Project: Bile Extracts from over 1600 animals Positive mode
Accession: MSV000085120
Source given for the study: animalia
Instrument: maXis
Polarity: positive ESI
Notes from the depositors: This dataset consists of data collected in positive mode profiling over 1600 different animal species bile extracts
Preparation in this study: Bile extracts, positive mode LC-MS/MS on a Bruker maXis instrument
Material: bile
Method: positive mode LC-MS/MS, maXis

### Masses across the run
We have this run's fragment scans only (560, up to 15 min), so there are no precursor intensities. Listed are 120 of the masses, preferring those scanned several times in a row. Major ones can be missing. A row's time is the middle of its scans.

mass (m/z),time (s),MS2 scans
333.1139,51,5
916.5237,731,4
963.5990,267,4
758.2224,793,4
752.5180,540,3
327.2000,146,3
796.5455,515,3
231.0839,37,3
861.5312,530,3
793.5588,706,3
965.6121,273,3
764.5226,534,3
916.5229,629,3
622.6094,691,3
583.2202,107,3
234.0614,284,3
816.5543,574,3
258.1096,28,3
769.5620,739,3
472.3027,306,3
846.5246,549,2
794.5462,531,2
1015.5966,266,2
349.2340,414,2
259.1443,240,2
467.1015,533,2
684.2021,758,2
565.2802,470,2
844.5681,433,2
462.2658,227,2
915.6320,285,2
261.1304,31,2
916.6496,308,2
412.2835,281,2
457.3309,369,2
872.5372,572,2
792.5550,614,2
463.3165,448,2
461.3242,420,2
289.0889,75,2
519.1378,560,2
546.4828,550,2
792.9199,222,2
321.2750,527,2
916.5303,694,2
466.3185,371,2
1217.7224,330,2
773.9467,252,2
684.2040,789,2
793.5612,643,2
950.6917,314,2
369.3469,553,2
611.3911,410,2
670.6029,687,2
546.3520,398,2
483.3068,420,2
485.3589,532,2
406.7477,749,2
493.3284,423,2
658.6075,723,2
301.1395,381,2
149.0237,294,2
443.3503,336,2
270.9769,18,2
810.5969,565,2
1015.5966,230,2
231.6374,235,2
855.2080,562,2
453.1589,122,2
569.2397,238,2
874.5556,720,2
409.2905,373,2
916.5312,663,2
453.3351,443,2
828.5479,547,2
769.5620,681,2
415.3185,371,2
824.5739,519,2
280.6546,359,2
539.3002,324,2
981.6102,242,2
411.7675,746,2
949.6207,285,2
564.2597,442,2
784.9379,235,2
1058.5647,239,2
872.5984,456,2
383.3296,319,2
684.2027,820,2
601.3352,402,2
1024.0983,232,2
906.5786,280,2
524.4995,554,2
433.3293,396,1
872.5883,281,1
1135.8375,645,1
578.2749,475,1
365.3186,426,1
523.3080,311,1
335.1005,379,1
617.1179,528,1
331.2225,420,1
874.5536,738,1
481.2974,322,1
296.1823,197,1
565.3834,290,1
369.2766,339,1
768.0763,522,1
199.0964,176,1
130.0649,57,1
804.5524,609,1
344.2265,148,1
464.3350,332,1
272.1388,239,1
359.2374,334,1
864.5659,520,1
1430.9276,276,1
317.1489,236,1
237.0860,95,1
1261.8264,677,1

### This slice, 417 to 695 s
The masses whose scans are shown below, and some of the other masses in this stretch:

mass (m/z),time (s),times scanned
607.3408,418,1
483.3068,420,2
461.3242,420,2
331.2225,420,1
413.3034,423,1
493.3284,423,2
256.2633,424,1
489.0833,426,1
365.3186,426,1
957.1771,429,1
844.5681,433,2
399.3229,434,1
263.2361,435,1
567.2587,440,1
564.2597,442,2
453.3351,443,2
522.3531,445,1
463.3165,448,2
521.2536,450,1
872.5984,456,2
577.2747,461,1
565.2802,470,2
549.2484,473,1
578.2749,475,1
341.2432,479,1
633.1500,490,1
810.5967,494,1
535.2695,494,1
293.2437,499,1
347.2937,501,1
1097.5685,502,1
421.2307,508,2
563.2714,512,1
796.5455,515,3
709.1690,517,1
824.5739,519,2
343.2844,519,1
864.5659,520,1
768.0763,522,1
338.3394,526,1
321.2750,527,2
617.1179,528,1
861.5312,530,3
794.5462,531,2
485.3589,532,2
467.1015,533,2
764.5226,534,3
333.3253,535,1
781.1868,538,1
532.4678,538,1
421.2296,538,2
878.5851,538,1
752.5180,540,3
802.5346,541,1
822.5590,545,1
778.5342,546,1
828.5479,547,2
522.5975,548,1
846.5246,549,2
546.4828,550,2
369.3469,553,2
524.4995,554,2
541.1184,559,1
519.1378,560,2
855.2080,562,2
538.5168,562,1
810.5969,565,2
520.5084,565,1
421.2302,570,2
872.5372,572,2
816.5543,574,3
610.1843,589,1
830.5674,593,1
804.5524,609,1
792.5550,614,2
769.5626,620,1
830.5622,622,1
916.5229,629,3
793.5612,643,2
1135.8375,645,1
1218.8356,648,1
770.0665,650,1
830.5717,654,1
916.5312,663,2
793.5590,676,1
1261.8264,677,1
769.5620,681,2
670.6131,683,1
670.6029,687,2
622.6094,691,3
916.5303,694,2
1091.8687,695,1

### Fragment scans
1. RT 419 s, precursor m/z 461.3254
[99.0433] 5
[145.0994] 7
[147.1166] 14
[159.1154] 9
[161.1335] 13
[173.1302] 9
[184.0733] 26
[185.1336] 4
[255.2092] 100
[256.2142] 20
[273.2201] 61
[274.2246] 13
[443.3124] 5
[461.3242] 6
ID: Likely formula C28H44O5 ([M+H]+, ion C28H45O5+). Estimated probability 0.77.
Peaks:
  99.0433 C5H7O2+
  147.1166 C11H15+
  159.1154 C12H15+
  161.1335 C12H17+
  255.2092 C19H27+
  273.2201 C19H29O+ (loss of C9H16O4)
  443.3124 C28H43O4+ (loss of H2O)
  461.3242 precursor
Ranked candidates for C28H44O5 [M+H]+:
  17% COC(=O)C1C(C)COC12OC1CC3C4CCC5CC(O)CCC5(C)C4CCC3(C)C1C2C
  83% something else

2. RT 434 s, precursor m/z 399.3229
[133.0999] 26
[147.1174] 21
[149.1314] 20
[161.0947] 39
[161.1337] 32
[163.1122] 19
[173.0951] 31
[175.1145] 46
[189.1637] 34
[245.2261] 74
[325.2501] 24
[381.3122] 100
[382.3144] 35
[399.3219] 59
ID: The ion is C27H43O2+. Estimated probability 1.00. Likely class: Steroids and steroid derivatives.
Peaks:
  133.0999 C10H13+
  147.1174 C11H15+
  149.1314 C11H17+
  161.0947 C11H13O+
  163.1122 C11H15O+
  173.0951 C12H13O+
  189.1637 C14H21+
  245.2261 C18H29+ (loss of C9H14O2)
  325.2501 C23H33O+ (loss of C4H10O)
  381.3122 C27H41O+ (loss of H2O)
  399.3219 precursor
Ranked candidates:
  29% CC(CCCC(C)(C)O)C1CCC2C3CC=C4CC(=O)C=CC4(C)C3CCC12C as [M+H]+
  11% CC(C)C(O)CCC(C)C1CCC2C3C=CC4=CC(=O)CCC4(C)C3CCC12C as [M+H]+
  6% 9,10-seco-5,7,10(19),22-cholestatetraene-1,3-diol, C=C1C(=CC=C2CCCC3(C)C2CCC3C(C)C=CCC(C)C)CC(O)CC1O as [M+H]+
  3% C=C(C)CCCC(C)C1CCC2C3C(O)CC4=CC(=O)CCC4(C)C3CCC12C as [M+H]+
  3% 7alpha,24-dihydroxycholest-4-en-3-one, CC(C)C(O)CCC(C)C1CCC2C3C(O)CC4=CC(=O)CCC4(C)C3CCC12C as [M+H-H2O]+
  48% something else

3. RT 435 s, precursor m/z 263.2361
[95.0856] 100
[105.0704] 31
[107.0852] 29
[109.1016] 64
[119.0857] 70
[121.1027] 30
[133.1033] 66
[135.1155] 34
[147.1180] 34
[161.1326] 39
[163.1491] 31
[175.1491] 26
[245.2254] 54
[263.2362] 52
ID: The ion is C18H31O+. Estimated probability 1.00. Likely class: Fatty Acyls.
Peaks:
  95.0856 C7H11+ (loss of C11H20O)
  105.0704 C8H9+ (loss of C10H22O)
  107.0852 C8H11+ (loss of C10H20O)
  109.1016 C8H13+ (loss of C10H18O)
  119.0857 C9H11+ (loss of C9H20O)
  135.1155 C10H15+ (loss of C8H16O)
  161.1326 C12H17+ (loss of C6H14O)
  163.1491 C12H19+ (loss of C6H12O)
  175.1491 C13H19+ (loss of C5H12O)
  245.2254 C18H29+ (loss of H2O)
  263.2362 precursor

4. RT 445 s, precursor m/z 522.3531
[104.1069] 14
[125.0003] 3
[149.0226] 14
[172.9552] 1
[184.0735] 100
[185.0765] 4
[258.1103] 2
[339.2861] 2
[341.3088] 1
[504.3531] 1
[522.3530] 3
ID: LPC 18:1, C26H52NO7P, [M+H]+; lysophosphatidylcholine by its class-specific fragments. Double-bond position and branching are not determined.
Peaks:
  104.1069 C5H14NO+
  149.0226 C8H5O3+
  522.3530 precursor

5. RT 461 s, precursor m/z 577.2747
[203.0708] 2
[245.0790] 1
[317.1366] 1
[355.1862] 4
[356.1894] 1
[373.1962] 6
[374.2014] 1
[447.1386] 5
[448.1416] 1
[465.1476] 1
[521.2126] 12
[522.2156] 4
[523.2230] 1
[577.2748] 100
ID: Likely formula C32H42O8 ([M+Na]+, ion C32H42NaO8+). Estimated probability 0.93.
Peaks:
  203.0708 C12H11O3+
  355.1862 C20H28NaO4+
  447.1386 C24H24NaO7+ (loss of C8H18O)
  465.1476 C24H26NaO8+ (loss of C8H16)
  521.2126 C28H34NaO8+ (loss of C4H8)
  577.2748 precursor

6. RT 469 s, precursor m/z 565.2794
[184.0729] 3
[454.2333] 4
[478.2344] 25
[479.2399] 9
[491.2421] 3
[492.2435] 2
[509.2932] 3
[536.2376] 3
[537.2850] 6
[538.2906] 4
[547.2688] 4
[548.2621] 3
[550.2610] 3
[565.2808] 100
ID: Tentative composition C34H37N4O4+. Estimated probability 0.75. Likely class: Tetrapyrroles and derivatives.
Peaks:
  454.2333 C30H32NO3+ (loss of C4H5N3O)
  478.2344 C32H32NO3+ (loss of C2H5N3O)
  491.2421 C31H31N4O2+ (loss of C3H6O2)
  509.2932 C32H37N4O2+ (loss of C2O2)
  537.2850 C33H37N4O3+ (loss of CO)
  547.2688 C34H35N4O3+ (loss of H2O)
  565.2808 precursor

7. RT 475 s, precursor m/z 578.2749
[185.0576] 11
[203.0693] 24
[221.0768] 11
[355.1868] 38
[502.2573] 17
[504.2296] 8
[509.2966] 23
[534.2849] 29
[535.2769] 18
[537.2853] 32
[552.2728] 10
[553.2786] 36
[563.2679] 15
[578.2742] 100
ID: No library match. No formula scored well. Mass differences fit CO2 to 534.2849.

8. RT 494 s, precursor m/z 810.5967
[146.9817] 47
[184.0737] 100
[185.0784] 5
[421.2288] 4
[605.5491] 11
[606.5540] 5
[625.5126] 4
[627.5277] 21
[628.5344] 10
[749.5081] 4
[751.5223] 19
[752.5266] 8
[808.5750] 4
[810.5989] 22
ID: The ion is C44H86NNaO8P+. Estimated probability 0.95. Likely class: Glycerophospholipids.
Peaks:
  146.9817 C2H5NaO4P+
  751.5223 C41H77NaO8P+ (loss of C3H9N)
  810.5989 precursor

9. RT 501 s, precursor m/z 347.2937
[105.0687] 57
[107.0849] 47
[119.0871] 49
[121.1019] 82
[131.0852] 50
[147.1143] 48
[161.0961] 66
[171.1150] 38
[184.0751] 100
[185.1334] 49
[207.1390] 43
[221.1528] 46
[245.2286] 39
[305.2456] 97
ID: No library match. No formula scored well. Mass differences fit C3H6 to 305.2456. By mass alone: 131.0852 C10H11+, 121.1019 C9H13+.

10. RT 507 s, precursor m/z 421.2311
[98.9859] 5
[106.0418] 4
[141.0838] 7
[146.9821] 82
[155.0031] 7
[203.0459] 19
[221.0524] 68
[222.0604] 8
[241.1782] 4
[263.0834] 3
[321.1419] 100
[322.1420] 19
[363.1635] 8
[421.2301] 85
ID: Likely formula C18H39O7P ([M+Na]+, ion C18H39NaO7P+). Estimated probability 0.97. Likely class: Organic phosphoric acids and derivatives.
Peaks:
  146.9821 C2H5NaO4P+
  321.1419 C12H27NaO6P+ (loss of C6H12O)
  421.2301 precursor
Ranked candidates for C18H39O7P [M+Na]+:
  17% Tri(butoxyethyl)phosphate, CCCCOCCOP(=O)(OCCOCCCC)OCCOCCCC
  83% something else

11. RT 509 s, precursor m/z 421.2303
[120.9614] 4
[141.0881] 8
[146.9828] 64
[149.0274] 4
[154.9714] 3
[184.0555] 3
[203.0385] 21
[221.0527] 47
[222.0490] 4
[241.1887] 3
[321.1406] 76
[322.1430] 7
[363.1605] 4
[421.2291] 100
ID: Likely formula C18H39O7P ([M+Na]+, ion C18H39NaO7P+). Estimated probability 0.98. Likely class: Organic phosphoric acids and derivatives.
Peaks:
  141.0881 C6H14NaO2+
  321.1406 C12H27NaO6P+ (loss of C6H12O)
  421.2291 precursor
Ranked candidates for C18H39O7P [M+Na]+:
  17% Tri(butoxyethyl)phosphate, CCCCOCCOP(=O)(OCCOCCCC)OCCOCCCC
  83% something else

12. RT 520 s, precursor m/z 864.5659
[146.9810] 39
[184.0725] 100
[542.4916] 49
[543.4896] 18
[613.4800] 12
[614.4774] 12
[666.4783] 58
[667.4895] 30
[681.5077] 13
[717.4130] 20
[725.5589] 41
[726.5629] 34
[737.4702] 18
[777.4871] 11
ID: Tentative composition C46H84NNaO10P+. Another ion of the same compound would help confirm this. Estimated probability 0.61.
Peaks:
  146.9810 C2H5NaO4P+
  666.4783 C36H70NNaO6P+ (loss of C10H14O4)

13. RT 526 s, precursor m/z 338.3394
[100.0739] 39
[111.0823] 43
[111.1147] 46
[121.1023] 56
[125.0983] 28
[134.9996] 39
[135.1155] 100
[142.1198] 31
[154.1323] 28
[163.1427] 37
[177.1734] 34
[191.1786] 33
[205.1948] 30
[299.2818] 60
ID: Tentative composition C22H44NO+. This scan alone may not settle the call. Much of the strong signal is not assigned to this ion.

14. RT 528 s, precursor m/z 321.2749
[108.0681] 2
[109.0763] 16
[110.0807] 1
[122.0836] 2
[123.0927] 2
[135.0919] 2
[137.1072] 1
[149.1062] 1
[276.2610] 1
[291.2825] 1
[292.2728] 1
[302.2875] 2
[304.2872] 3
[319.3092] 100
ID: Tentative composition C19H38NaO2+. Another ion of the same compound would help confirm this. Much of the strong signal is not assigned to this ion.

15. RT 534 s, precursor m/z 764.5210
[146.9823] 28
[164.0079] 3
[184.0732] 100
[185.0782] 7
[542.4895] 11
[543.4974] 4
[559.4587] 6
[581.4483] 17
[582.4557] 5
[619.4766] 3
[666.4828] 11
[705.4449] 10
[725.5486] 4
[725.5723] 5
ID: Tentative composition C43H75NO8P+.
Peaks:
  543.4974 C33H67O5+
  666.4828 C38H69NO6P+ (loss of C5H6O2)
  705.4449 C40H66O8P+ (loss of C3H9N)

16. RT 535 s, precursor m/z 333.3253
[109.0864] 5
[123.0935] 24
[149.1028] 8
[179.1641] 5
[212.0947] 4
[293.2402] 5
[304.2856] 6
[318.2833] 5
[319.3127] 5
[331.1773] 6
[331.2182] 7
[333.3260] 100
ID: Tentative composition C22H41N2+. This scan alone may not settle the call.

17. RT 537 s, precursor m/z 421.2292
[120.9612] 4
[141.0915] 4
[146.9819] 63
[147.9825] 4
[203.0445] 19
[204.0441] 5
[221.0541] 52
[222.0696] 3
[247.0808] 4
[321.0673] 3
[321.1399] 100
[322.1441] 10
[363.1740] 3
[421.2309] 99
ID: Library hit: Tri(butoxyethyl)phosphate; C18H39O7P; [M+Na]+; CCCCOCCOP(=O)(OCCOCCCC)OCCOCCCC. Compound class: Organic acids and derivatives > Organic phosphoric acids and derivatives.
Peaks:
  141.0915 C8H13O2+
  146.9819 C2H5NaO4P+
  203.0445 C6H13NaO4P+
  221.0541 C6H15NaO5P+
  421.2309 precursor

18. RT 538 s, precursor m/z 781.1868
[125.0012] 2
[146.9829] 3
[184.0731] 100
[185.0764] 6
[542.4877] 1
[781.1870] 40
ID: Likely siloxane background ion. This scan alone may not settle the call. Estimated probability 0.93.

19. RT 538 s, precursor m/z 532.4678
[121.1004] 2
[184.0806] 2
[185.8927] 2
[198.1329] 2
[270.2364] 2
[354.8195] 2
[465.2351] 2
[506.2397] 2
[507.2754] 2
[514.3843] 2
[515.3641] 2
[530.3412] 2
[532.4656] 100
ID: The ion is C32H63NNaO3+. Another ion of the same compound would help confirm this.

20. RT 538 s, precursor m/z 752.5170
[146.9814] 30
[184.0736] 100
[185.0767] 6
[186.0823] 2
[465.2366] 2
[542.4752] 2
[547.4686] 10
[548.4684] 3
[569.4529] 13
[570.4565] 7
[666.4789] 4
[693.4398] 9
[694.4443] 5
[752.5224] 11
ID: Tentative composition C42H75NO8P+. Estimated probability 0.50.
Peaks:
  547.4686 C35H63O4+
  694.4443 C38H65NO8P+ (loss of C4H10)
  752.5224 precursor

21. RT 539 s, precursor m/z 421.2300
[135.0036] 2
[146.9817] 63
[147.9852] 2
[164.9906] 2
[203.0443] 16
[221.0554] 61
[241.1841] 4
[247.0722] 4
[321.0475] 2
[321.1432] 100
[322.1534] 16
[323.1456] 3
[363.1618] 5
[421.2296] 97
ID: Likely formula C18H39O7P ([M+Na]+, ion C18H39NaO7P+). Estimated probability 0.98. Likely class: Organic phosphoric acids and derivatives.
Peaks:
  146.9817 C2H5NaO4P+
  203.0443 C6H13NaO4P+
  247.0722 C8H17NaO5P+ (loss of C10H22O2)
  321.1432 C12H27NaO6P+ (loss of C6H12O)
  421.2296 precursor
Ranked candidates for C18H39O7P [M+Na]+:
  17% Tri(butoxyethyl)phosphate, CCCCOCCOP(=O)(OCCOCCCC)OCCOCCCC
  83% something else

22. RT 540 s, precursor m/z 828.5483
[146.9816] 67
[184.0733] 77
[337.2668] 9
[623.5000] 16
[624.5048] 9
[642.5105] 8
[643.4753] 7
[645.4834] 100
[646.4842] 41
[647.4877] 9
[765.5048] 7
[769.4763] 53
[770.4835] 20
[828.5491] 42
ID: The ion is C46H80NNaO8P+. Estimated probability 0.98. Likely class: Glycerophospholipids.
Peaks:
  146.9816 C2H5NaO4P+
  624.5048 C35H72NNaO4P+
  643.4753 C43H63O4+
  769.4763 C43H71NaO8P+ (loss of C3H9N)
  828.5491 precursor

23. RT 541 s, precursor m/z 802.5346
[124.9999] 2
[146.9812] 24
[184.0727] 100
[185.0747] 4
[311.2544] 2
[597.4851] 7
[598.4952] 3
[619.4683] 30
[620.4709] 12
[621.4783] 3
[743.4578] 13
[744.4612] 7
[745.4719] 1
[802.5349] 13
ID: The ion is C44H78NNaO8P+. Estimated probability 0.94. Likely class: Glycerophospholipids.
Peaks:
  146.9812 C2H5NaO4P+
  743.4578 C41H69NaO8P+ (loss of C3H9N)
  802.5349 precursor

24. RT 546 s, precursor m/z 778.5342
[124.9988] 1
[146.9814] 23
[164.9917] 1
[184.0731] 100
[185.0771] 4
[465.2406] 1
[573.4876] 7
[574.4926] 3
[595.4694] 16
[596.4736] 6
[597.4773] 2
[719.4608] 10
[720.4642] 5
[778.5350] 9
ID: Lipid PC 36:6 (C44H76NO8P, [M+H]+); chains and positions are not fixed. Estimated probability 0.99.
Peaks:
  573.4876 C37H65O4+
  719.4608 C41H68O8P+ (loss of C3H9N)
  778.5350 precursor

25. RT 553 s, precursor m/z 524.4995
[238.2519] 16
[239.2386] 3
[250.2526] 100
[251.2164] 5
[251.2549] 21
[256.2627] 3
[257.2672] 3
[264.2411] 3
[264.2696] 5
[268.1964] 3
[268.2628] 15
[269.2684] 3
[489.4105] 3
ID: Likely formula C33H65NO3 ([M+H]+, ion C33H66NO3+). Estimated probability 0.98. Likely class: Sphingolipids.
Peaks:
  238.2519 C16H32N+
  250.2526 C17H32N+
  264.2696 C18H34N+
  268.2628 C17H34NO+

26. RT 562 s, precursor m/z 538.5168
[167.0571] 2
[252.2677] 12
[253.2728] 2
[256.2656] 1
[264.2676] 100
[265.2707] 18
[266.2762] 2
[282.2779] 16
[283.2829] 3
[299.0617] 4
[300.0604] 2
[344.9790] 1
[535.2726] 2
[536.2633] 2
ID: Cer 18:1;O2/16:0, C34H67NO3, [M+H]+; ceramide by its class-specific fragments.
Peaks:
  252.2677 C17H34N+
  264.2676 C18H34N+
  282.2779 C18H36NO+

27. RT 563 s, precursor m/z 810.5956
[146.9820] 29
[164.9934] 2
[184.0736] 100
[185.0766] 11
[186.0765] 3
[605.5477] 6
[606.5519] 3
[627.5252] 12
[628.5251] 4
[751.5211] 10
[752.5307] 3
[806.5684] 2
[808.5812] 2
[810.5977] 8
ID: Likely formula C46H84NO8P ([M+H]+, ion C46H85NO8P+). Estimated probability 0.95. Likely class: Glycerophospholipids.
Peaks:
  605.5477 C39H73O4+
  751.5211 C43H76O8P+ (loss of C3H9N)
  810.5977 precursor

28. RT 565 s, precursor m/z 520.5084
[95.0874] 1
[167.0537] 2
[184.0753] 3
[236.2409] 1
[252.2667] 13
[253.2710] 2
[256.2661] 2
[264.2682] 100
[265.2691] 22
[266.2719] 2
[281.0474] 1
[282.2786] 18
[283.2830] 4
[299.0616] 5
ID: Appears at about the same time as scan 26, and together they fit one molecule, C34H67NO3, as [M+H]+ there and [M+H-H2O]+ here. The fragments point to ceramide: Cer 18:1;O2/16:0, C34H67NO3, [M+H-H2O]+. Double-bond positions are not determined.
Peaks:
  252.2667 C17H34N+
  264.2682 C18H34N+
  282.2786 C18H36NO+

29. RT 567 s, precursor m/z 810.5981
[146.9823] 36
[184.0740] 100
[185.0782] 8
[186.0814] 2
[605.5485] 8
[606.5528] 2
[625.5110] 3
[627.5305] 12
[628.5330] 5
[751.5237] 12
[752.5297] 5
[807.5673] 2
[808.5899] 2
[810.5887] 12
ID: The ion is C44H86NNaO8P+. Estimated probability 0.95. Likely class: Glycerophospholipids.
Peaks:
  146.9823 C2H5NaO4P+
  751.5237 C41H77NaO8P+ (loss of C3H9N)
  810.5887 precursor

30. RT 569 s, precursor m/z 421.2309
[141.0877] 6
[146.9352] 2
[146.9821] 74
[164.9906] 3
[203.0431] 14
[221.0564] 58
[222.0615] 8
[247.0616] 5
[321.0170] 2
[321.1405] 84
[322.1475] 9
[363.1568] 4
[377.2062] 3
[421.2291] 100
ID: Likely formula C18H39O7P ([M+Na]+, ion C18H39NaO7P+). Estimated probability 0.99. Likely class: Organic phosphoric acids and derivatives.
Peaks:
  141.0877 C6H14NaO2+
  146.9821 C2H5NaO4P+
  203.0431 C6H13NaO4P+
  321.1405 C12H27NaO6P+ (loss of C6H12O)
  363.1568 C14H29NaO7P+ (loss of C4H10)
  421.2291 precursor
Ranked candidates for C18H39O7P [M+Na]+:
  17% Tri(butoxyethyl)phosphate, CCCCOCCOP(=O)(OCCOCCCC)OCCOCCCC
  83% something else

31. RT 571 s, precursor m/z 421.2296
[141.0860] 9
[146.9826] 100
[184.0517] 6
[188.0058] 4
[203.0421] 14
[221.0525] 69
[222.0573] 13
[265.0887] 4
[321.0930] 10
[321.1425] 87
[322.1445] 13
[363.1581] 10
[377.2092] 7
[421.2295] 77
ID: Likely formula C18H39O7P ([M+Na]+, ion C18H39NaO7P+). Estimated probability 0.97. Likely class: Organic phosphoric acids and derivatives.
Peaks:
  321.1425 C12H27NaO6P+ (loss of C6H12O)
  421.2295 precursor
Ranked candidates for C18H39O7P [M+Na]+:
  17% Tri(butoxyethyl)phosphate, CCCCOCCOP(=O)(OCCOCCCC)OCCOCCCC
  83% something else

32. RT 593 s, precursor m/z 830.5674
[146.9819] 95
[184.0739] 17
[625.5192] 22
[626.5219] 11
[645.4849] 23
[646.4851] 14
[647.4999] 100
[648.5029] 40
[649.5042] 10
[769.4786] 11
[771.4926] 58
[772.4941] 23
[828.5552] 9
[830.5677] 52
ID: Lipid PC 38:5 (C46H82NO8P, [M+Na]+); chains and positions are not fixed. Estimated probability 0.93.
Peaks:
  146.9819 C2H5NaO4P+
  771.4926 C43H73NaO8P+ (loss of C3H9N)
  830.5677 precursor

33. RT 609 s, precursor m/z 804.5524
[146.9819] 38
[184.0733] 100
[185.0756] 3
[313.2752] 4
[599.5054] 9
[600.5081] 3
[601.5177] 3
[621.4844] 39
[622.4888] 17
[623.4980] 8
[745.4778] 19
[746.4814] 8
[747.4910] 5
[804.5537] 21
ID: The ion is C44H80NNaO8P+. Estimated probability 0.98. Likely class: Glycerophospholipids.
Peaks:
  146.9819 C2H5NaO4P+
  745.4778 C41H71NaO8P+ (loss of C3H9N)
  747.4910 C41H73NaO8P+ (loss of C3H7N)
  804.5537 precursor

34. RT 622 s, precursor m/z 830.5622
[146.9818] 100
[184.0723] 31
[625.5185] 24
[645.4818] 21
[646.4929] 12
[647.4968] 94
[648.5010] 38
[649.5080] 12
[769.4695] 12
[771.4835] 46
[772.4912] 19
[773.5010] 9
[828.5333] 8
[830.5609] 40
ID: Lipid PC 38:5 (C46H82NO8P, [M+Na]+); chains and positions are not fixed. Estimated probability 0.92.
Peaks:
  146.9818 C2H5NaO4P+
  772.4912 C42H72NNaO8P+ (loss of C4H10)
  830.5609 precursor

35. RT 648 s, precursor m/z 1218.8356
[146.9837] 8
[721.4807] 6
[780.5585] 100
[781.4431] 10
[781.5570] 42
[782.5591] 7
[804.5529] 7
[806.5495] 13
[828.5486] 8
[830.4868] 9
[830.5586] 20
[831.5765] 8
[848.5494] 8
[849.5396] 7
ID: [M+H]+ of C62H111N11O13; a weak lead is CC=CCC(C)C(O)C1C(=O)NC(CCO)C(=O)N(C)CC(=O)N(C)C(CC(C)C)C(=O)NC(C(C)C)C(=O)N(C)C(CC(C)C)C(=O)NC(C)C(=O)NC(C)C(=O)N(C)C(CC(C)C)C(=O)N(C)C(CC(C)C)C(=O)N(C)C(C(C)C)C(=O)N1C or something close to it. Estimated probability 0.52. Likely class: Peptidomimetics.

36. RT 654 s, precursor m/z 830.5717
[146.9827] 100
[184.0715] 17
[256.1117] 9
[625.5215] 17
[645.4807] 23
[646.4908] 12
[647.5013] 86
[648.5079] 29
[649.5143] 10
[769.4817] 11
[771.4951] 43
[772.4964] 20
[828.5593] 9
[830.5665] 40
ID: Lipid PC 38:5 (C46H82NO8P, [M+Na]+); chains and positions are not fixed. Estimated probability 0.91.
Peaks:
  256.1117 C19H14N+
  625.5215 C41H69O4+
  771.4951 C43H73NaO8P+ (loss of C3H9N)

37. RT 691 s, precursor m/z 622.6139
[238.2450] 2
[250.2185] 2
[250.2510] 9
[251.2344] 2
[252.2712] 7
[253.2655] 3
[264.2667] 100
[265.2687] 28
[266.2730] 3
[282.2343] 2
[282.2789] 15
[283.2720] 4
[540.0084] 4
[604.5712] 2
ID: Level 3: Cer 18:1;O2/22:0 | C40H79NO3 | [M+H]+. Double-bond positions are not determined.
Peaks:
  250.2510 C17H32N+
  264.2667 C18H34N+
  282.2789 C18H36NO+

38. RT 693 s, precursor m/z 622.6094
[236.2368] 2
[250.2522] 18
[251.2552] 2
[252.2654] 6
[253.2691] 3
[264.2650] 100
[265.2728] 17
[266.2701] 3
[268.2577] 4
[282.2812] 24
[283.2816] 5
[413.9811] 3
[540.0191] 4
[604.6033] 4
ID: Fragments are those of a ceramide. Mass fits Cer 18:1;O2/22:0, C40H79NO3, as [M+H]+.
Peaks:
  250.2522 C17H32N+
  604.6033 C40H78NO2+ (loss of H2O)

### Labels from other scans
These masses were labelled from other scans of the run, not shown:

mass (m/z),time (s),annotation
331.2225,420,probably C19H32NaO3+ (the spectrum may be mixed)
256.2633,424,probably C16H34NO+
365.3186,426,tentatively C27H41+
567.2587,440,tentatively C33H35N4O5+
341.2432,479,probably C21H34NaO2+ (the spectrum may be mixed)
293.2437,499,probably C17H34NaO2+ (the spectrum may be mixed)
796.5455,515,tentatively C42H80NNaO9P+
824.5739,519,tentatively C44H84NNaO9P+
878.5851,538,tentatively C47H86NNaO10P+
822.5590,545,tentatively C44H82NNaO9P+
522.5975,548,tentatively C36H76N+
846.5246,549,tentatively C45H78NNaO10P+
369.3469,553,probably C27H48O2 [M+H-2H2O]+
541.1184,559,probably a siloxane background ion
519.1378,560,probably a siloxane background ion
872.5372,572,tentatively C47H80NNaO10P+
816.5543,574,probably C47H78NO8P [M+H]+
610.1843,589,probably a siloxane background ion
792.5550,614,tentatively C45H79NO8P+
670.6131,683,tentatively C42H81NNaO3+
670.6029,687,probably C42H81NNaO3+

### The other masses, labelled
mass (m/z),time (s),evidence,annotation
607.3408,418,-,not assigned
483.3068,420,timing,probably [M+Na]+ of the molecule that gives 461.3242 (C28H44O5)
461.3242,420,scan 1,probably C28H44O5 [M+H]+
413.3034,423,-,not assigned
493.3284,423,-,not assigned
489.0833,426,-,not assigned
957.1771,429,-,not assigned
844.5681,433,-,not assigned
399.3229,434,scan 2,C27H43O2+
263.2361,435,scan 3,C18H31O+
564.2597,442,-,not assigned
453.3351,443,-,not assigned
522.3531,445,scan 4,"LPC 18:1, C26H52NO7P [M+H]+"
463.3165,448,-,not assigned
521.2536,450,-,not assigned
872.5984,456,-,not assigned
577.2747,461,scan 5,probably C32H42O8 [M+Na]+
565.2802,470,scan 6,tentatively C34H37N4O4+
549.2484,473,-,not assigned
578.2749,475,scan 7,not assigned
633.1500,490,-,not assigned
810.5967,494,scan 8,C44H86NNaO8P+
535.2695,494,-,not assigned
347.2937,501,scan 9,not assigned
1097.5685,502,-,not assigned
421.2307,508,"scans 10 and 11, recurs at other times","probably C18H39O7P [M+Na]+ (perhaps background, or a peak's tail)"
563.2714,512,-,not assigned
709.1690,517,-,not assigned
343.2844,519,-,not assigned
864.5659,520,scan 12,tentatively C46H84NNaO10P+
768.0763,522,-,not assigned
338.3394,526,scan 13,tentatively C22H44NO+ (the spectrum may be mixed)
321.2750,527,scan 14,tentatively C19H38NaO2+ (the spectrum may be mixed)
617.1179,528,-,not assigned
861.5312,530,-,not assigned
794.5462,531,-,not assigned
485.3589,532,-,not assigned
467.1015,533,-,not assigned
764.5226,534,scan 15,tentatively C43H75NO8P+
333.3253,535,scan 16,tentatively C22H41N2+
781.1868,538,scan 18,probably a siloxane background ion
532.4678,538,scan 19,probably C32H63NNaO3+
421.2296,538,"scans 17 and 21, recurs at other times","putatively Tri(butoxyethyl)phosphate, C18H39O7P [M+Na]+, usually a lab contaminant (perhaps background, or a peak's tail)"
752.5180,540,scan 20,tentatively C42H75NO8P+
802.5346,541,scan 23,C44H78NNaO8P+
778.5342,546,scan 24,"PC 36:6, C44H76NO8P [M+H]+"
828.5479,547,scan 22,C46H80NNaO8P+
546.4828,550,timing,probably [M+Na]+ of the molecule that gives 524.4995 (C33H65NO3)
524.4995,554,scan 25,probably C33H65NO3 [M+H]+
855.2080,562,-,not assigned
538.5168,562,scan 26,"Cer 18:1;O2/16:0, C34H67NO3 [M+H]+"
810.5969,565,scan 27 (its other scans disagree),probably C46H84NO8P [M+H]+
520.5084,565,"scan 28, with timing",probably [M+H-H2O]+ of the molecule that gives 538.5168 (Cer 18:1;O2/16:0)
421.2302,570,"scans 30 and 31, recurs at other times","probably C18H39O7P [M+Na]+ (perhaps background, or a peak's tail)"
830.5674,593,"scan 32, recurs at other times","PC 38:5, C46H82NO8P [M+Na]+ (perhaps background, or a peak's tail)"
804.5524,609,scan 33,C44H80NNaO8P+
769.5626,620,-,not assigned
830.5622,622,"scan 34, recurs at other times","PC 38:5, C46H82NO8P [M+Na]+ (perhaps background, or a peak's tail)"
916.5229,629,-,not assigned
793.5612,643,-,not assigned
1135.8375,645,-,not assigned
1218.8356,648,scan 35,"tentatively CC=CCC(C)C(O)C1C(=O)NC(CCO)C(=O)N(C)CC(=O)N(C)C(CC(C)C)C(=O)NC(C(C)C)C(=O)N(C)C(CC(C)C)C(=O)NC(C)C(=O)NC(C)C(=O)N(C)C(CC(C)C)C(=O)N(C)C(CC(C)C)C(=O)N(C)C(C(C)C)C(=O)N1C or an isomer, C62H111N11O13 [M+H]+"
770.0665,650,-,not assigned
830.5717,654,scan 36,"PC 38:5, C46H82NO8P [M+Na]+"
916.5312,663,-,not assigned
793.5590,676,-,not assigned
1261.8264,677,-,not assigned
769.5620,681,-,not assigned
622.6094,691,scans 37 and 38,"Cer 18:1;O2/22:0, C40H79NO3 [M+H]+"
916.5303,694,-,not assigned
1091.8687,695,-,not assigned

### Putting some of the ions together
- At 420 s, 2 masses probably come from one molecule, C28H44O5: 461.3242 [M+H]+ and 483.3068 [M+Na]+.
- At 554 s, 2 masses probably come from one molecule, C33H65NO3: 524.4995 [M+H]+ and 546.4828 [M+Na]+.
- At 562 s, 2 masses probably come from one molecule, Cer 18:1;O2/16:0 (C34H67NO3): 538.5168 [M+H]+ and 520.5084 [M+H-H2O]+.